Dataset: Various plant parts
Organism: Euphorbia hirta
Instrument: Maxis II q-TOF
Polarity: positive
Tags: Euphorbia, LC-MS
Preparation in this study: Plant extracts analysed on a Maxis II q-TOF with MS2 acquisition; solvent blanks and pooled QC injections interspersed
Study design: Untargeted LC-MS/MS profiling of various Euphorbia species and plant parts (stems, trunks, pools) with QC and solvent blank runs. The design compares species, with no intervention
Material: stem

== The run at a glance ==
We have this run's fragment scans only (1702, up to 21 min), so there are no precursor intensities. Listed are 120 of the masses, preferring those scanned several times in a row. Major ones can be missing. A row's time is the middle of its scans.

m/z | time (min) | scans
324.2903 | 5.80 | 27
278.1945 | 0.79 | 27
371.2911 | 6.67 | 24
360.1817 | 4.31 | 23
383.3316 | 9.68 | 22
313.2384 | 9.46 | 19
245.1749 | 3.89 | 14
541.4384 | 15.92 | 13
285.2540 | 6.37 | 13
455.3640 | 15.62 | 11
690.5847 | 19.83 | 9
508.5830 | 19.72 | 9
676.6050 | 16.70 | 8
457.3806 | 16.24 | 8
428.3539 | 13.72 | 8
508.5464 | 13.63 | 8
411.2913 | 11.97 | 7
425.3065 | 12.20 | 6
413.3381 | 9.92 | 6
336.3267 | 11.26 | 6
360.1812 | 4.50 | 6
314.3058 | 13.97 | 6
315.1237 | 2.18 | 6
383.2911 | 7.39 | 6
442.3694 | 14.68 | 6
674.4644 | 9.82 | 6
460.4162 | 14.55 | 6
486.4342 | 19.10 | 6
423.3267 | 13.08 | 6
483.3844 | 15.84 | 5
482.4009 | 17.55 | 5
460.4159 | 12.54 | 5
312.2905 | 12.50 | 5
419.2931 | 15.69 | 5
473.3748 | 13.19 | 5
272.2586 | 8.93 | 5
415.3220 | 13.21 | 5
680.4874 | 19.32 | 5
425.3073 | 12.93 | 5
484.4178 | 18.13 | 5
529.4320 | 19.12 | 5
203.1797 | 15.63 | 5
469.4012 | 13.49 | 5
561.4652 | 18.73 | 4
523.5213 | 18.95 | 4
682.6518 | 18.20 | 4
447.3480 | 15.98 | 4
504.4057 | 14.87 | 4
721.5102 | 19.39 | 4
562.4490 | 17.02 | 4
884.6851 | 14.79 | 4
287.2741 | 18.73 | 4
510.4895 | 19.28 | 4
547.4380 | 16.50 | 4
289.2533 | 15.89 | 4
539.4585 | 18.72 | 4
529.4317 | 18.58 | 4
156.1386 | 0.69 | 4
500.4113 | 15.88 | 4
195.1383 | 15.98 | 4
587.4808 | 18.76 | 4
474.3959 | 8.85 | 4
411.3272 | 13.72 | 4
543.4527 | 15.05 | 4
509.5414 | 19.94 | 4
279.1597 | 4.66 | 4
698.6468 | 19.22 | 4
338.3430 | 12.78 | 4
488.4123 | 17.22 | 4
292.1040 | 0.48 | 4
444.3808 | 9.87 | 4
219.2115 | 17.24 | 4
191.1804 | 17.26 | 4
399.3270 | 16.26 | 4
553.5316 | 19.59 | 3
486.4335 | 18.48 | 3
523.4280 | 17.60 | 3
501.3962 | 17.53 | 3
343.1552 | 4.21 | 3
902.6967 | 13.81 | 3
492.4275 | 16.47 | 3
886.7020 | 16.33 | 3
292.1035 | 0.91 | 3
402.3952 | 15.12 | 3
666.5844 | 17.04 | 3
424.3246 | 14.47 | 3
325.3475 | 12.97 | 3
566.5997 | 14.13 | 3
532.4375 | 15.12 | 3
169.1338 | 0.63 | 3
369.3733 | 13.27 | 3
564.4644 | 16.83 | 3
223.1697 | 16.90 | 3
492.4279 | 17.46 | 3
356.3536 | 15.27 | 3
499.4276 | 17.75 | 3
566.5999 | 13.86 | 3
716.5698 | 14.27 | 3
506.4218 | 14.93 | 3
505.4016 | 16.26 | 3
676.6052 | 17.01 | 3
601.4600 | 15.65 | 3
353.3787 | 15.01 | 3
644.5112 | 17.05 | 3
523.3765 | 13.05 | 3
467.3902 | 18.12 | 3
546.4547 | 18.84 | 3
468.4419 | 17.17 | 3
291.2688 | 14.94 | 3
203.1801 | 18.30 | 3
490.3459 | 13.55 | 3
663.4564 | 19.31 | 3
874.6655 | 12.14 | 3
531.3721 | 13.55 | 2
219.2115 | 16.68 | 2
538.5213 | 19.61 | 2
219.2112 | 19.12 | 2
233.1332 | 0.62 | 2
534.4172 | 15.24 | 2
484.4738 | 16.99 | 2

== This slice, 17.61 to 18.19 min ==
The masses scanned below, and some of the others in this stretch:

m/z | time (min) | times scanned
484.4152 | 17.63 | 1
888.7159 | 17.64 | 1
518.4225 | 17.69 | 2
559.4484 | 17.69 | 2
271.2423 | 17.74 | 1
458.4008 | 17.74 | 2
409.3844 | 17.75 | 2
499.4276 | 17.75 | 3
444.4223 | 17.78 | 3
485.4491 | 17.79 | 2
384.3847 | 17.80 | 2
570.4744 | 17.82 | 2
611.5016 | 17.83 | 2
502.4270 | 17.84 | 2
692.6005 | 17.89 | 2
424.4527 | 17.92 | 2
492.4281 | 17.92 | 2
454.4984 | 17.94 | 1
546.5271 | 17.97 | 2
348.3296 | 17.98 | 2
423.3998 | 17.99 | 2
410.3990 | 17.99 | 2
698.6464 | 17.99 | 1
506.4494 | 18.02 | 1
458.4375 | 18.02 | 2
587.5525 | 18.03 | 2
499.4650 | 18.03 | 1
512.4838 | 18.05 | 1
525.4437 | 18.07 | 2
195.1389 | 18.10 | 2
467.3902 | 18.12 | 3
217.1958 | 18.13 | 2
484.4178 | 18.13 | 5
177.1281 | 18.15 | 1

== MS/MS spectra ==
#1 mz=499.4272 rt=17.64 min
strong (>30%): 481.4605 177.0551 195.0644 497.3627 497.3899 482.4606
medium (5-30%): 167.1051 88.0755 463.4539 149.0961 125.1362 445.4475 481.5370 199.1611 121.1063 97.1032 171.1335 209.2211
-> Small ions: 149.0961 C10H13O+, 88.0755 C4H10NO+.

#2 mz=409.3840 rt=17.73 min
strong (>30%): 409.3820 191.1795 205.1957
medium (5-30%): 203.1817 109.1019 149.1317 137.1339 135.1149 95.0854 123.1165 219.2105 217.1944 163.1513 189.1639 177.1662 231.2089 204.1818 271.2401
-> The ion is C30H49+. (p = 1.00).
Peak formulas, by exact mass:
  409.3820 = C30H49+ (precursor)
  271.2401 = C20H31+
  231.2089 = C17H27+
  219.2105 = C16H27+
  217.1944 = C16H25+
  205.1957 = C15H25+
  191.1795 = C14H23+
  189.1639 = C14H21+
  123.1165 = C9H15+
  109.1019 = C8H13+
  95.0854 = C7H11+

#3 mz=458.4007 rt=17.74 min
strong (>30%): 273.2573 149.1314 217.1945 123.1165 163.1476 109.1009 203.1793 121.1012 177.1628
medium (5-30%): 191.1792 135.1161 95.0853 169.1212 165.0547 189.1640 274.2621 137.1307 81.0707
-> Likely formula C30H48O2 ([M+NH4]+, ion C30H52NO2+). (p = 0.93).
Peak formulas, by exact mass:
  273.2573 = C20H33+
  217.1945 = C16H25+
  203.1793 = C15H23+
  191.1792 = C14H23+
  189.1640 = C14H21+
  177.1628 = C13H21+
  169.1212 = C10H17O2+
  163.1476 = C12H19+
  135.1161 = C10H15+
  123.1165 = C9H15+
  121.1012 = C9H13+
  109.1009 = C8H13+
  95.0853 = C7H11+
  81.0707 = C6H9+

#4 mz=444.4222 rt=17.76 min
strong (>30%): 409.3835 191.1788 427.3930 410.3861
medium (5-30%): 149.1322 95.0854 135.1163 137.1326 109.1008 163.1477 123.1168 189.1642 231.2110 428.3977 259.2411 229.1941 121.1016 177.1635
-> Likely formula C30H50O ([M+NH4]+, ion C30H54NO+). (p = 0.88). Likely class: Prenol lipids.
Peak formulas, by exact mass:
  427.3930 = C30H51O+ (loss of NH3)
  409.3835 = C30H49+ (loss of H2O + NH3)
  259.2411 = C19H31+
  231.2110 = C17H27+
  229.1941 = C17H25+
  191.1788 = C14H23+
  189.1642 = C14H21+
  177.1635 = C13H21+
  163.1477 = C12H19+
  137.1326 = C10H17+
  135.1163 = C10H15+
  123.1168 = C9H15+
  121.1016 = C9H13+
  109.1008 = C8H13+
  95.0854 = C7H11+

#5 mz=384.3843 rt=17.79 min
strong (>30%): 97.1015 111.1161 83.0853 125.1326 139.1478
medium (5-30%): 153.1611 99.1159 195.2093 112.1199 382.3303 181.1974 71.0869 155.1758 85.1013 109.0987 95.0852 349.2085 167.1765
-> The ion is C24H50NO2+. (p = 0.98).
Peak formulas, by exact mass:
  195.2093 = C14H27+
  139.1478 = C10H19+
  125.1326 = C9H17+
  111.1161 = C8H15+
  99.1159 = C7H15+
  97.1015 = C7H13+
  95.0852 = C7H11+
  85.1013 = C6H13+
  83.0853 = C6H11+

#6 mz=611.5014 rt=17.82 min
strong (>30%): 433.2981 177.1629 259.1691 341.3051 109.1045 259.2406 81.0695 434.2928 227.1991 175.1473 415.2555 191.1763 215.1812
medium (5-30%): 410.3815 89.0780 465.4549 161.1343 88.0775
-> Ion formula probably C40H67O4+. A better scan would help confirm this. Some main peaks are unassigned, so the spectrum may be mixed.

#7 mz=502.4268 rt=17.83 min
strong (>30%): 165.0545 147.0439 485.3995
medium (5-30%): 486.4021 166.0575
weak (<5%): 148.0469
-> The ion is C32H56NO3+. (p = 0.97).
Peak formulas, by exact mass:
  485.3995 = C32H53O3+ (loss of NH3)
  165.0545 = C9H9O3+
  147.0439 = C9H7O2+

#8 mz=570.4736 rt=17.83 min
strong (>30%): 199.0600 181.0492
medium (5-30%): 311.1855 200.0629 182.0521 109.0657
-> Likely formula C33H60O6 ([M+NH4]+, ion C33H64NO6+). (p = 0.84).
Ranked candidates for C33H60O6 [M+NH4]+:
  tris(2-ethylhexyl) cyclohexane-1,2,4-tricarboxylate, CCCCC(CC)COC(=O)C1CCC(C(=O)OCC(CC)CCCC)C(C(=O)OCC(CC)CCCC)C1: 16%
  tris(2-ethylhexyl) cyclohexane-1,2,3-tricarboxylate, CCCCC(CC)COC(=O)C1CCCC(C(=O)OCC(CC)CCCC)C1C(=O)OCC(CC)CCCC: 10%
  tris(2-ethylhexyl) cyclohexane-1,3,5-tricarboxylate, CCCCC(CC)COC(=O)C1CC(C(=O)OCC(CC)CCCC)CC(C(=O)OCC(CC)CCCC)C1: 7%
  trioctyl cyclohexane-1,3,5-tricarboxylate, CCCCCCCCOC(=O)C1CC(C(=O)OCCCCCCCC)CC(C(=O)OCCCCCCCC)C1: 5%
  tris(6-methylheptyl) cyclohexane-1,3,5-tricarboxylate, CC(C)CCCCCOC(=O)C1CC(C(=O)OCCCCCC(C)C)CC(C(=O)OCCCCCC(C)C)C1: 4%
  other: 58%
Peak formulas, by exact mass:
  311.1855 = C17H27O5+
  199.0600 = C9H11O5+
  181.0492 = C9H9O4+

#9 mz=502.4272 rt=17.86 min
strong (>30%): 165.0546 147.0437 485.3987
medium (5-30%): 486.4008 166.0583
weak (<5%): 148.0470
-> The ion is C32H56NO3+. (p = 0.97).
Peak formulas, by exact mass:
  485.3987 = C32H53O3+ (loss of NH3)
  165.0546 = C9H9O3+
  147.0437 = C9H7O2+

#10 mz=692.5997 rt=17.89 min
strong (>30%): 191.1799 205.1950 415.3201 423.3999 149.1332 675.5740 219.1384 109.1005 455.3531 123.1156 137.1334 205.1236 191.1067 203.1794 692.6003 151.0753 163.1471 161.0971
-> Likely formula C46H74O3 ([M+NH4]+, ion C46H78NO3+). (p = 0.90).
Ranked candidates for C46H74O3 [M+NH4]+:
  CCCCCCCCC=CCCCCCCCC(=O)Oc1cc2c(c(C)c1C)OC(C)(CCC=C(C)CCC=C(C)CCC=C(C)C)CC2 (in silico): 17%
  CCCCCCCCC=CCCCCCCCC(=O)Oc1cc(C)c2c(c1C)CCC(C)(CCC=C(C)CCC=C(C)CCC=C(C)C)O2 (in silico): 4%
  other: 79%
Peak formulas, by exact mass:
  692.6003 = C46H78NO3+ (precursor)
  675.5740 = C46H75O3+ (loss of NH3)
  455.3531 = C30H47O3+
  423.3999 = C31H51+
  415.3201 = C27H43O3+
  219.1384 = C14H19O2+
  205.1950 = C15H25+
  203.1794 = C15H23+
  191.1799 = C14H23+
  191.1067 = C12H15O2+
  163.1471 = C12H19+
  151.0753 = C9H11O2+
  123.1156 = C9H15+
  109.1005 = C8H13+

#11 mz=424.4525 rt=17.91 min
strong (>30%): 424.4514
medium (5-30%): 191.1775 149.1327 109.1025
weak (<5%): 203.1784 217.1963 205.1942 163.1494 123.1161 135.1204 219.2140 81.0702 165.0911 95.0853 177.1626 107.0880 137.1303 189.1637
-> Small ions: 123.1161 C9H15+, 95.0853 C7H11+, 81.0702 C6H9+.

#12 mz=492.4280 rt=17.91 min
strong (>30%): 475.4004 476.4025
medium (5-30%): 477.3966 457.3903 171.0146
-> Candidate ion formulas, none certain: C27H58NO6+, score 0.75. The first would be C27H54O6 as [M+NH4]+. Under C27H58NO6+: fragments: 475.4004 C27H55O6+, 457.3903 C27H53O5+. Mass differences fit NH3 to 475.4004.

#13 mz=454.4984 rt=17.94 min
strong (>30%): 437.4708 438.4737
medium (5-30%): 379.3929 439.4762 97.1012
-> Ion formula probably C30H64NO+. (p = 0.83).
Peak formulas, by exact mass:
  437.4708 = C30H61O+ (loss of NH3)
  97.1012 = C7H13+

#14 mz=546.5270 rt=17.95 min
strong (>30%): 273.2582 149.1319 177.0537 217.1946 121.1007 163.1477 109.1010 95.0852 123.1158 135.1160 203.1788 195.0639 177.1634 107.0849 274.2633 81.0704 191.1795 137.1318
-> Likely formula C36H64O2 ([M+NH4]+, ion C36H68NO2+). (p = 0.94).
Peak formulas, by exact mass:
  273.2582 = C20H33+
  217.1946 = C16H25+
  203.1788 = C15H23+
  191.1795 = C14H23+
  177.1634 = C13H21+
  163.1477 = C12H19+
  137.1318 = C10H17+
  135.1160 = C10H15+
  123.1158 = C9H15+
  121.1007 = C9H13+
  109.1010 = C8H13+
  107.0849 = C8H11+
  95.0852 = C7H11+
  81.0704 = C6H9+

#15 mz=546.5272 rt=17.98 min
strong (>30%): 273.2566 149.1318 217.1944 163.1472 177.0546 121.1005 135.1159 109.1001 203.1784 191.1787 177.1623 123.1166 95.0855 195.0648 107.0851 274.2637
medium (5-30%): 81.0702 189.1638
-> The ion is C36H68NO2+. (p = 0.94).
Peak formulas, by exact mass:
  274.2637 = C20H34+•
  273.2566 = C20H33+
  217.1944 = C16H25+
  203.1784 = C15H23+
  191.1787 = C14H23+
  189.1638 = C14H21+
  177.1623 = C13H21+
  163.1472 = C12H19+
  135.1159 = C10H15+
  123.1166 = C9H15+
  121.1005 = C9H13+
  109.1001 = C8H13+
  107.0851 = C8H11+
  95.0855 = C7H11+
  81.0702 = C6H9+

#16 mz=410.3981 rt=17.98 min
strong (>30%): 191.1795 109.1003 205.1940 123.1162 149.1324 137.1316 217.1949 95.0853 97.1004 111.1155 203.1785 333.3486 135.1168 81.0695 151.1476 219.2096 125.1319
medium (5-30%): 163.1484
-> Ion formula probably C26H52NO2+. (p = 0.63).
Peak formulas, by exact mass:
  333.3486 = C24H45+ (loss of C2H7NO2)
  219.2096 = C16H27+
  217.1949 = C16H25+
  205.1940 = C15H25+
  203.1785 = C15H23+
  191.1795 = C14H23+
  163.1484 = C12H19+
  151.1476 = C11H19+
  137.1316 = C10H17+
  135.1168 = C10H15+
  125.1319 = C9H17+
  123.1162 = C9H15+
  111.1155 = C8H15+
  109.1003 = C8H13+
  97.1004 = C7H13+
  95.0853 = C7H11+
  81.0695 = C6H9+

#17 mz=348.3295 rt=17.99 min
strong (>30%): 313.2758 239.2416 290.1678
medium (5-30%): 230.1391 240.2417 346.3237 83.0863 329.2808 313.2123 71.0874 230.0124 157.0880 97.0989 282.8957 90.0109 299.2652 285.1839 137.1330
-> Small ions: 137.1330 C10H17+, 83.0863 C6H11+.

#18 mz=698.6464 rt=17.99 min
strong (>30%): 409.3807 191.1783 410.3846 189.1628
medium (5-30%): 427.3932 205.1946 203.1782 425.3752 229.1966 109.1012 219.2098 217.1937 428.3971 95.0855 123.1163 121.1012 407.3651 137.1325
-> Likely formula C46H80O3 ([M+NH4]+, ion C46H84NO3+). (p = 0.83). Likely class: Prenol lipids.
Ranked candidates for C46H80O3 [M+NH4]+:
  C=C(C)C1CCC2(C)CCC3(C)C(CCC4C5(C)C(OC(=O)CCCCCCCCCCCCCCC)CC(O)C(C)(C)C5CCC43C)C12: 8%
  C=C(C)C1CCC2(C)C(OC(=O)CCCCCCCCCCCCCCC)CC3(C)C(CCC4C5(C)CCC(O)C(C)(C)C5CCC43C)C12: 4%
  other: 88%
Peak formulas, by exact mass:
  427.3932 = C30H51O+
  425.3752 = C30H49O+
  409.3807 = C30H49+
  219.2098 = C16H27+
  217.1937 = C16H25+
  205.1946 = C15H25+
  203.1782 = C15H23+
  191.1783 = C14H23+
  189.1628 = C14H21+
  137.1325 = C10H17+
  123.1163 = C9H15+
  121.1012 = C9H13+
  109.1012 = C8H13+
  95.0855 = C7H11+

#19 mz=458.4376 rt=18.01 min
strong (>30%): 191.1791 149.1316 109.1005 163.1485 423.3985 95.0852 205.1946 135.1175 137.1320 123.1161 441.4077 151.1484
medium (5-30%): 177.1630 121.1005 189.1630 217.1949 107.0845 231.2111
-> The ion is C31H56NO+. (p = 0.98).
Peak formulas, by exact mass:
  441.4077 = C31H53O+ (loss of NH3)
  423.3985 = C31H51+ (loss of H2O + NH3)
  231.2111 = C17H27+
  217.1949 = C16H25+
  205.1946 = C15H25+
  191.1791 = C14H23+
  189.1630 = C14H21+
  177.1630 = C13H21+
  163.1485 = C12H19+
  151.1484 = C11H19+
  137.1320 = C10H17+
  135.1175 = C10H15+
  123.1161 = C9H15+
  121.1005 = C9H13+
  109.1005 = C8H13+
  107.0845 = C8H11+
  95.0852 = C7H11+

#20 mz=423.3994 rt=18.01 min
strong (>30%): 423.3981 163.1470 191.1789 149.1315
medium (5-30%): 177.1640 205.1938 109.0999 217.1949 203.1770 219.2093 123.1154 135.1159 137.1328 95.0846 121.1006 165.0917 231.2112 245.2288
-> Ion formula probably C31H51+. (p = 0.80).
Peak formulas, by exact mass:
  423.3981 = C31H51+ (precursor)
  231.2112 = C17H27+
  219.2093 = C16H27+
  217.1949 = C16H25+
  205.1938 = C15H25+
  191.1789 = C14H23+
  177.1640 = C13H21+
  163.1470 = C12H19+
  137.1328 = C10H17+
  135.1159 = C10H15+
  123.1154 = C9H15+
  121.1006 = C9H13+
  109.0999 = C8H13+
  95.0846 = C7H11+

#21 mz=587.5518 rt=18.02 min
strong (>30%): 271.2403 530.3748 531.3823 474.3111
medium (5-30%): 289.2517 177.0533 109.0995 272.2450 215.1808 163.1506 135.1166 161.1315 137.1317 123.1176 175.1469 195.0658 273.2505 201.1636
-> Small ions: 161.1315 C12H17+, 137.1317 C10H17+, 135.1166 C10H15+, 123.1176 C9H15+.

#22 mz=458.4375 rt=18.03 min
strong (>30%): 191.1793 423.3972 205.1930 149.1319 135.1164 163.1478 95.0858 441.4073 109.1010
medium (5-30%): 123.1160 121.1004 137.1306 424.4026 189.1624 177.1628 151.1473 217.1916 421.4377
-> The ion is C31H56NO+. (p = 0.98).
Peak formulas, by exact mass:
  441.4073 = C31H53O+ (loss of NH3)
  423.3972 = C31H51+ (loss of H2O + NH3)
  205.1930 = C15H25+
  191.1793 = C14H23+
  189.1624 = C14H21+
  177.1628 = C13H21+
  163.1478 = C12H19+
  151.1473 = C11H19+
  135.1164 = C10H15+
  123.1160 = C9H15+
  121.1004 = C9H13+
  109.1010 = C8H13+
  95.0858 = C7H11+

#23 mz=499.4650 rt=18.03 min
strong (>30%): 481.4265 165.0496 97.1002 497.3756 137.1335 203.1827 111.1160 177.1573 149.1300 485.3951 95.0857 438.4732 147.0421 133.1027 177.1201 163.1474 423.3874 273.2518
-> Ion formula probably C33H59N2O+. Another ion of the same compound would help confirm this. Some main peaks are unassigned, so the spectrum may be mixed.

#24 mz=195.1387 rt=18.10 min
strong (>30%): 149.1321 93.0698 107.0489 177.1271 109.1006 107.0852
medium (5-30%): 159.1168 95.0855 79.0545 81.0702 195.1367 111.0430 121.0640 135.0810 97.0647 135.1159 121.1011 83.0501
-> The ion is C12H19O2+. (p = 1.00).
Peak formulas, by exact mass:
  195.1367 = C12H19O2+ (precursor)
  177.1271 = C12H17O+ (loss of H2O)
  159.1168 = C12H15+ (loss of 2 H2O)
  135.1159 = C10H15+ (loss of C2H4O2)
  135.0810 = C9H11O+ (loss of C3H8O)
  121.1011 = C9H13+ (loss of C3H6O2)
  121.0640 = C8H9O+ (loss of C4H10O)
  111.0430 = C6H7O2+ (loss of C6H12)
  109.1006 = C8H13+ (loss of C4H6O2)
  107.0852 = C8H11+ (loss of C4H8O2)
  107.0489 = C7H7O+ (loss of C5H12O)
  97.0647 = C6H9O+ (loss of C6H10O)
  95.0855 = C7H11+
  93.0698 = C7H9+
  83.0501 = C5H7O+
  81.0702 = C6H9+
  79.0545 = C6H7+

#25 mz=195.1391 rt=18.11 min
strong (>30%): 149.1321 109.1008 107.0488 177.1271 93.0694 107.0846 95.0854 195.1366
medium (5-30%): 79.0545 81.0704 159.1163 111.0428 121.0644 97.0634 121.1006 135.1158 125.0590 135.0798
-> The ion is C12H19O2+. (p = 1.00).
Peak formulas, by exact mass:
  195.1366 = C12H19O2+ (precursor)
  177.1271 = C12H17O+ (loss of H2O)
  159.1163 = C12H15+ (loss of 2 H2O)
  135.1158 = C10H15+ (loss of C2H4O2)
  135.0798 = C9H11O+ (loss of C3H8O)
  125.0590 = C7H9O2+ (loss of C5H10)
  121.1006 = C9H13+ (loss of C3H6O2)
  121.0644 = C8H9O+ (loss of C4H10O)
  111.0428 = C6H7O2+ (loss of C6H12)
  109.1008 = C8H13+ (loss of C4H6O2)
  107.0846 = C8H11+ (loss of C4H8O2)
  107.0488 = C7H7O+ (loss of C5H12O)
  97.0634 = C6H9O+ (loss of C6H10O)
  95.0854 = C7H11+
  93.0694 = C7H9+
  81.0704 = C6H9+
  79.0545 = C6H7+

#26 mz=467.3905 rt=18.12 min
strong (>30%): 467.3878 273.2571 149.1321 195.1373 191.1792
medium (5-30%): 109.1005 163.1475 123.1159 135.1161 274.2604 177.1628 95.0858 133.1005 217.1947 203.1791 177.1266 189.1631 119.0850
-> The ion is C32H51O2+. (p = 0.99). Likely class: Prenol lipids.
Peak formulas, by exact mass:
  467.3878 = C32H51O2+ (precursor)
  273.2571 = C20H33+
  217.1947 = C16H25+
  203.1791 = C15H23+
  195.1373 = C12H19O2+
  191.1792 = C14H23+
  189.1631 = C14H21+
  177.1628 = C13H21+
  177.1266 = C12H17O+
  163.1475 = C12H19+
  135.1161 = C10H15+
  133.1005 = C10H13+
  123.1159 = C9H15+
  119.0850 = C9H11+
  109.1005 = C8H13+
  95.0858 = C7H11+

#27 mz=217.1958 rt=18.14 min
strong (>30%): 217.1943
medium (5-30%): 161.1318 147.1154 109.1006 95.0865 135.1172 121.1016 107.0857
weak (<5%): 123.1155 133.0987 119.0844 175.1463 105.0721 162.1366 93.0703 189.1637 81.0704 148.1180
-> The ion is C16H25+. (p = 1.00).
Peak formulas, by exact mass:
  217.1943 = C16H25+ (precursor)
  189.1637 = C14H21+ (loss of C2H4)
  175.1463 = C13H19+ (loss of C3H6)
  161.1318 = C12H17+ (loss of C4H8)
  147.1154 = C11H15+ (loss of C5H10)
  135.1172 = C10H15+ (loss of C6H10)
  123.1155 = C9H15+ (loss of C7H10)
  121.1016 = C9H13+ (loss of C7H12)
  119.0844 = C9H11+ (loss of C7H14)
  109.1006 = C8H13+
  107.0857 = C8H11+
  93.0703 = C7H9+
  81.0704 = C6H9+

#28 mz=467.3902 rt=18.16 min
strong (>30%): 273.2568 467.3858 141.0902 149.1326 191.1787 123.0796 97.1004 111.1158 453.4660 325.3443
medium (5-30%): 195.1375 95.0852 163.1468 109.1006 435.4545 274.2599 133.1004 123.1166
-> The ion is C32H51O2+. (p = 0.99). Likely class: Prenol lipids.
Peak formulas, by exact mass:
  467.3858 = C32H51O2+ (precursor)
  325.3443 = C22H45O+
  273.2568 = C20H33+
  195.1375 = C12H19O2+
  191.1787 = C14H23+
  163.1468 = C12H19+
  141.0902 = C8H13O2+
  133.1004 = C10H13+
  123.1166 = C9H15+
  123.0796 = C8H11O+
  111.1158 = C8H15+
  109.1006 = C8H13+
  97.1004 = C7H13+
  95.0852 = C7H11+

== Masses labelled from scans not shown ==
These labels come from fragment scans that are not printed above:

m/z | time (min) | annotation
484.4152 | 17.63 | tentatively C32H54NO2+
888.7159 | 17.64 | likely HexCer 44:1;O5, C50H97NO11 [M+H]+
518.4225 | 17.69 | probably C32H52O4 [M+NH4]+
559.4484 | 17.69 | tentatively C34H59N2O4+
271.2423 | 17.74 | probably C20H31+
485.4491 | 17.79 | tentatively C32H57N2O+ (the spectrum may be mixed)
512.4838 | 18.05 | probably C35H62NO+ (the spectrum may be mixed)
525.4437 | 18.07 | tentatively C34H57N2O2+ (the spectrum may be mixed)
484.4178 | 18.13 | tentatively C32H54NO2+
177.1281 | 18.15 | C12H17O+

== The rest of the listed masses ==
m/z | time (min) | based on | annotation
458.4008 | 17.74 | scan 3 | probably C30H48O2 [M+NH4]+
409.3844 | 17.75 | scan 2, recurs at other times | C30H49+ (perhaps background, or a peak's tail)
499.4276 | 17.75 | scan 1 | not assigned
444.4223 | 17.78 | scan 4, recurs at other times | probably C30H50O [M+NH4]+ (perhaps background, or a peak's tail)
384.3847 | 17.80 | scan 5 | C24H50NO2+
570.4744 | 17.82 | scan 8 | probably C33H60O6 [M+NH4]+
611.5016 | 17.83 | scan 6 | tentatively C40H67O4+ (the spectrum may be mixed)
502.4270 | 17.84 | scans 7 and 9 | C32H56NO3+
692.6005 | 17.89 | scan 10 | probably C46H74O3 [M+NH4]+
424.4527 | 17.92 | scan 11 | not assigned
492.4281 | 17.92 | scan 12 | not assigned
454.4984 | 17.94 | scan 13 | tentatively C30H64NO+
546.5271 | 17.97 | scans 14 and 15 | probably C36H64O2 [M+NH4]+
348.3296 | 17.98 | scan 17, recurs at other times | not assigned (perhaps background, or a peak's tail)
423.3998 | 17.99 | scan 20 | tentatively C31H51+
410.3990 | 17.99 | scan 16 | tentatively C26H52NO2+
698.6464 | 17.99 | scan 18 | probably C46H80O3 [M+NH4]+
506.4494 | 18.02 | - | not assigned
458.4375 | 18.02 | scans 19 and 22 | C31H56NO+
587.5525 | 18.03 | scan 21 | not assigned
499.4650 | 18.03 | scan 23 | tentatively C33H59N2O+ (the spectrum may be mixed)
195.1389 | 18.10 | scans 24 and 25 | C12H19O2+
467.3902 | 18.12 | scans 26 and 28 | C32H51O2+
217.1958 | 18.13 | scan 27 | C16H25+